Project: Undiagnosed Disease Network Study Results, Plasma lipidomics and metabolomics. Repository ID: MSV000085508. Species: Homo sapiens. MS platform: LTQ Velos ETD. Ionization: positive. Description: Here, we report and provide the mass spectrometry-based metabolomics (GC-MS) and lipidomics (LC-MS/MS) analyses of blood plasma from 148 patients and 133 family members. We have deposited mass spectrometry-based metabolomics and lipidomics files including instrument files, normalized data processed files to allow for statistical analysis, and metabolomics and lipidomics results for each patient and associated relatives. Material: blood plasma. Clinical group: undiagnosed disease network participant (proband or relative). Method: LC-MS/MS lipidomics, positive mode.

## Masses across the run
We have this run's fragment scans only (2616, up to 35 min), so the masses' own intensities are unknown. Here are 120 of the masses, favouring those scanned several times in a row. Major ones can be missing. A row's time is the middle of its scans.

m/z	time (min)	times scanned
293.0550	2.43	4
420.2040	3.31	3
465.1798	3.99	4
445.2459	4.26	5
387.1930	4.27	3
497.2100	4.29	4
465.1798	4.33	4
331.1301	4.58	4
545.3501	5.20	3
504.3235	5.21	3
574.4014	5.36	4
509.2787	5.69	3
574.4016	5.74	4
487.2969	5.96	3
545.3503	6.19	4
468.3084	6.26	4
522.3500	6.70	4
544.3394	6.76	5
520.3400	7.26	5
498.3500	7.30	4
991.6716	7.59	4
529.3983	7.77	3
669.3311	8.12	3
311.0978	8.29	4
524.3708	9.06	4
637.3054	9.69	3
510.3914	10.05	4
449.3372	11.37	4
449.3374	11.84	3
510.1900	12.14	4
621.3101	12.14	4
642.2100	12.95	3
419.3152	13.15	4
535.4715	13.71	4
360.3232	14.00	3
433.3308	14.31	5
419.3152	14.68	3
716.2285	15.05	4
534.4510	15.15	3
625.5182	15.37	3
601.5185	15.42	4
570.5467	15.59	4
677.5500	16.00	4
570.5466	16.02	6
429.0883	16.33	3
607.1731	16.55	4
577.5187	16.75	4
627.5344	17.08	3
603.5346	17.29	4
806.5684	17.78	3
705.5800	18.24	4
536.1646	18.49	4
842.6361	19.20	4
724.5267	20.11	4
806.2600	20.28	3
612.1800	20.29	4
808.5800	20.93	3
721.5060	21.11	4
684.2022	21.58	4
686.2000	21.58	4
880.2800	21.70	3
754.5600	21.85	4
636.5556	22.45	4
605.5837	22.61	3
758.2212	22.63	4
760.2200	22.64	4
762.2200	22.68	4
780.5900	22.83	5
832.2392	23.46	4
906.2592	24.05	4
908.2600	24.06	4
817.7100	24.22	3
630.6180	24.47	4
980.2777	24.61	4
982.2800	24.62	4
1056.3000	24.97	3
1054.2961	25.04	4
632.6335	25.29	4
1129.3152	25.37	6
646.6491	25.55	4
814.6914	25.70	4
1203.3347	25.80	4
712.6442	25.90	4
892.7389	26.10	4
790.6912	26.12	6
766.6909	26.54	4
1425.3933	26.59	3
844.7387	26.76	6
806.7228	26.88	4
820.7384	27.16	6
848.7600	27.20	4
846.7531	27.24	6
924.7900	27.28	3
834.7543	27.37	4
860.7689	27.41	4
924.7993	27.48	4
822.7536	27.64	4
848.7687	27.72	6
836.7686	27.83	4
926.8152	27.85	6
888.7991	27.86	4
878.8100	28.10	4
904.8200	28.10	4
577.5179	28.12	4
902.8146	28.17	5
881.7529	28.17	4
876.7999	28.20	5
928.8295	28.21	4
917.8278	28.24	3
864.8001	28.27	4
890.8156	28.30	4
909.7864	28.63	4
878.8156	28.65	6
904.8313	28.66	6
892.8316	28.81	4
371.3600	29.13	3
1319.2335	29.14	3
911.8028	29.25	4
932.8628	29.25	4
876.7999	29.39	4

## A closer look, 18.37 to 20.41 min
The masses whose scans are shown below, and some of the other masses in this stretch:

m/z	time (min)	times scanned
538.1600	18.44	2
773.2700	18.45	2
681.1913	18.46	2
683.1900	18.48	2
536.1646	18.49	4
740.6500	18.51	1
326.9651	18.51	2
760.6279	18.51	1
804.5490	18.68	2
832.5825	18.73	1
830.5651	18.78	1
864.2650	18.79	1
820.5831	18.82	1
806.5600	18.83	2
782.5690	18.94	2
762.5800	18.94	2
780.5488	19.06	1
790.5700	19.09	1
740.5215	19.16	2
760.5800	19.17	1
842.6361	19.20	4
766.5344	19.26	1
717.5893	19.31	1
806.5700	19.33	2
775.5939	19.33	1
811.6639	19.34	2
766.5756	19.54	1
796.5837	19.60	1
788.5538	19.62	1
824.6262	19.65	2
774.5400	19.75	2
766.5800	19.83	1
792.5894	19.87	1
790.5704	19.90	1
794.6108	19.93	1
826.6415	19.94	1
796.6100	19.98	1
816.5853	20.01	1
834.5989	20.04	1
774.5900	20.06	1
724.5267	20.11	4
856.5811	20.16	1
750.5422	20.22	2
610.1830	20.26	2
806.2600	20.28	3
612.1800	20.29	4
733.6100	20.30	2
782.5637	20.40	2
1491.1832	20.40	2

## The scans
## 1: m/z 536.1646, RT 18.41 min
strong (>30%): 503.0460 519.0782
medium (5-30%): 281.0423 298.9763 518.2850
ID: Likely siloxane background ion. A better scan would help confirm this.

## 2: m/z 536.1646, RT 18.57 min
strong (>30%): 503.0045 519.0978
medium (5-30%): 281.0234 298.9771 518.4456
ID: Likely siloxane background ion. A better scan would help confirm this.

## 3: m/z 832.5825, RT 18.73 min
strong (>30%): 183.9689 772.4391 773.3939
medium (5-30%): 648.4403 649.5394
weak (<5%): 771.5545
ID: Composition C48H83NO8P+; not identified further. A better scan would help confirm this. Much of the strong signal is not assigned to this ion.

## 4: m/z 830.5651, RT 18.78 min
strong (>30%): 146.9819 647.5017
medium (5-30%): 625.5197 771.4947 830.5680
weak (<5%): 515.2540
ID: Likely formula C46H82NO8P ([M+Na]+, ion C46H82NNaO8P+).
Peak assignments: 830.5680 = C46H82NNaO8P+ (precursor); 771.4947 = C43H73NaO8P+ (C3H9N lost); 625.5197 = C41H69O4+; 146.9819 = C2H5NaO4P+

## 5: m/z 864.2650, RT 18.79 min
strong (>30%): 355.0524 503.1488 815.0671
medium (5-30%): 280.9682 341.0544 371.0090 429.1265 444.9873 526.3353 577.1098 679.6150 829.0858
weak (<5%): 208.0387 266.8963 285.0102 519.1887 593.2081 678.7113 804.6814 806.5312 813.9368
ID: Likely siloxane background ion. A better scan would help confirm this.

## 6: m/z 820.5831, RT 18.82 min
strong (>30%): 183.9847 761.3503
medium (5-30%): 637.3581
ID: Best ion formula, uncertain: C47H83NO8P+. Much of the strong signal is not assigned to this ion.

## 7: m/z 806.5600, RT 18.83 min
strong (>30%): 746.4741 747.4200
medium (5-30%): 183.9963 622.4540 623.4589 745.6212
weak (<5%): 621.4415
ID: Best ion formula, uncertain: C44H80NNaO8P+. What was isolated is the M+2 isotope of that ion.

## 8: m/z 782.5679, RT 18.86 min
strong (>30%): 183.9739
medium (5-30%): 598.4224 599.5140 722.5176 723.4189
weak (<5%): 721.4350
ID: Best ion formula, uncertain: C44H81NO8P+. A better scan would help confirm this. Much of the strong signal is not assigned to this ion.

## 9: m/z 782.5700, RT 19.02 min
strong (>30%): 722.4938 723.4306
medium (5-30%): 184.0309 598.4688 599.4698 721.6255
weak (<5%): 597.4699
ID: Best ion formula, uncertain: C44H81NO8P+. A better scan would help confirm this.

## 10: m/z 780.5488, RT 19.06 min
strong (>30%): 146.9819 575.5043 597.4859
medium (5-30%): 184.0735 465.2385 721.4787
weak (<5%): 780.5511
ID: Likely formula C42H80NO8P ([M+Na]+, ion C42H80NNaO8P+). Likely class: Glycerophospholipids.
Peak assignments: 780.5511 = C42H80NNaO8P+ (precursor); 721.4787 = C39H71NaO8P+ (C3H9N lost); 575.5043 = C37H67O4+; 465.2385 = C23H39NaO6P+; 146.9819 = C2H5NaO4P+

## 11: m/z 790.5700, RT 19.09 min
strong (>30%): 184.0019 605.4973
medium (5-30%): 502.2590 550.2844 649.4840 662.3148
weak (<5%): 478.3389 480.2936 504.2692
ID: Best ion formula, uncertain: C46H81NO7P+. A better scan would help confirm this.

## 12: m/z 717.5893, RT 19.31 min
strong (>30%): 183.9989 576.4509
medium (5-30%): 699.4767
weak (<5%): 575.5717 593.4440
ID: Best ion formula, uncertain: C40H82N2O6P+. A better scan would help confirm this.

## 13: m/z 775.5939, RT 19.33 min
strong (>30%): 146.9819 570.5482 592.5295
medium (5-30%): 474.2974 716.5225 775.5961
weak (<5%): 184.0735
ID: Best ion formula, uncertain: C42H84N2O8P+. A better scan would help confirm this.
Peak assignments: 775.5961 = C42H84N2O8P+ (precursor); 716.5225 = C39H75NO8P+ (C3H9N lost); 592.5295 = C37H70NO4+; 474.2974 = C24H45NO6P+; 184.0735 = C5H15NO4P+

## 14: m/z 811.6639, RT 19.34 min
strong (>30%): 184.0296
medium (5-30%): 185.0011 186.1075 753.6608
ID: Best ion formula, uncertain: C47H92N2O6P+. A better scan would help confirm this.

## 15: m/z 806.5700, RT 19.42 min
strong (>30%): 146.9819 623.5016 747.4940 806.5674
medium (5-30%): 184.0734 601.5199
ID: Probably PC 36:3, C44H82NO8P, as [M+Na]+.
Peak assignments: 806.5674 = C44H82NNaO8P+ (precursor); 747.4940 = C41H73NaO8P+ (C3H9N lost); 601.5199 = C39H69O4+; 146.9819 = C2H5NaO4P+

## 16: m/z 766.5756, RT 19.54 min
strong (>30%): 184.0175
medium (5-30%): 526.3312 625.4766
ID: Best ion formula, uncertain: C44H81NO7P+. A better scan would help confirm this.

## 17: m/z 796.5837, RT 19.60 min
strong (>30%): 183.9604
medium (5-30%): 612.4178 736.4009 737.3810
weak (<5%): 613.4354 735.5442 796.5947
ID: Best ion formula, uncertain: C45H83NO8P+. Much of the strong signal is not assigned to this ion.

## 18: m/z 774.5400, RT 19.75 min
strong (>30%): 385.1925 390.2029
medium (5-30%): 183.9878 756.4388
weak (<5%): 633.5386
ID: Composition C45H77NO7P+; not identified further. Likely class: Glycerophospholipids. A better scan would help confirm this.
Peak assignments: 390.2029 = C18H33NO6P+; 385.1925 = C23H30O3P+

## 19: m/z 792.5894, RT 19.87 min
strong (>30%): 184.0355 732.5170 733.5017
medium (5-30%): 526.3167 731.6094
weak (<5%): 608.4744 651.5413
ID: Best ion formula, uncertain: C46H83NO7P+.

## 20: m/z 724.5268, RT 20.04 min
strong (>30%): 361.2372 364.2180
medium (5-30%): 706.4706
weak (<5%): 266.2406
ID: Best ion formula, uncertain: C41H75NO7P+. A better scan would help confirm this.
Peak assignments: 361.2372 = C22H33O4+

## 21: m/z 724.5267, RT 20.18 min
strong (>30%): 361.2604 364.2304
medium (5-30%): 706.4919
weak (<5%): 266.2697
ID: A weak lead: PE 36:3, C41H76NO8P, [M+H-H2O]+. A better scan would help confirm this.
Peak assignments: 706.4919 = C41H71O7P+•; 361.2604 = C22H35NO3+•

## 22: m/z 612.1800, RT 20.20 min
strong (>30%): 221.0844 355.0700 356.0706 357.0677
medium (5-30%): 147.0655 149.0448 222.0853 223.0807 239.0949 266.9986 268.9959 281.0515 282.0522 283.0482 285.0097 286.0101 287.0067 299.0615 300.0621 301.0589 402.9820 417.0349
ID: By mass alone: 149.0448 C5H9O5+, 147.0655 C6H11O4+.

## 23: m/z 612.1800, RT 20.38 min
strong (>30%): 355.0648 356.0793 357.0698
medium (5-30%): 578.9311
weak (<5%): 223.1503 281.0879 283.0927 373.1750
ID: Likely siloxane background ion. A better scan would help confirm this.

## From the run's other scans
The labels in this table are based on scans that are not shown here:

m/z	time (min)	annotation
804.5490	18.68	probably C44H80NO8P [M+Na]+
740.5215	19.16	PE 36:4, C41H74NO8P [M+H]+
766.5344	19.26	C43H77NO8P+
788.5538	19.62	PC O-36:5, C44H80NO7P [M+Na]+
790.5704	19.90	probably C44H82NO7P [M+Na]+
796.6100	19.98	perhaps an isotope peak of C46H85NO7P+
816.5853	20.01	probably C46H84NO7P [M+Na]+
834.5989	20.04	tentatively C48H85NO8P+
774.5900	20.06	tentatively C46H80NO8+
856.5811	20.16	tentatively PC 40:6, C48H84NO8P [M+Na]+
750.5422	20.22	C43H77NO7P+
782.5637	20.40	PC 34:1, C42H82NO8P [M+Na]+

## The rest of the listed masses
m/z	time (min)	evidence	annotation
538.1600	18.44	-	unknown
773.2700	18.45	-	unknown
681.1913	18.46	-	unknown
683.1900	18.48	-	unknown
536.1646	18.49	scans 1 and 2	probably a siloxane background ion
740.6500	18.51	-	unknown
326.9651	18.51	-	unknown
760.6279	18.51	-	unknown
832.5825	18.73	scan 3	probably C48H83NO8P+ (the spectrum may be mixed)
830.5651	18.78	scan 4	probably C46H82NO8P [M+Na]+
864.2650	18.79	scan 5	probably a siloxane background ion
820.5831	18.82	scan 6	tentatively C47H83NO8P+ (the spectrum may be mixed)
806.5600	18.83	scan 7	perhaps an isotope peak of C44H80NNaO8P+
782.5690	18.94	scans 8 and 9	tentatively C44H81NO8P+ (the spectrum may be mixed)
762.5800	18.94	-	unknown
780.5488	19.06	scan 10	probably C42H80NO8P [M+Na]+
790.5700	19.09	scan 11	tentatively C46H81NO7P+
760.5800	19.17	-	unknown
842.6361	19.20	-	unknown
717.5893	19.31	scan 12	tentatively C40H82N2O6P+
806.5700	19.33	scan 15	likely PC 36:3, C44H82NO8P [M+Na]+
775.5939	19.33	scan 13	tentatively C42H84N2O8P+
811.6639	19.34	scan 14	tentatively C47H92N2O6P+
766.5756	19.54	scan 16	tentatively C44H81NO7P+
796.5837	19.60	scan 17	tentatively C45H83NO8P+ (the spectrum may be mixed)
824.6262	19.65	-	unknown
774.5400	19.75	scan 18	probably C45H77NO7P+
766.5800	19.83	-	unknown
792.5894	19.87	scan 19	tentatively C46H83NO7P+
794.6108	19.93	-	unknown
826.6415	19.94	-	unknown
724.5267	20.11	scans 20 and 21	tentatively PE 36:3, C41H76NO8P [M+H-H2O]+
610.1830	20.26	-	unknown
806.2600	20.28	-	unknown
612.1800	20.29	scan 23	probably a siloxane background ion
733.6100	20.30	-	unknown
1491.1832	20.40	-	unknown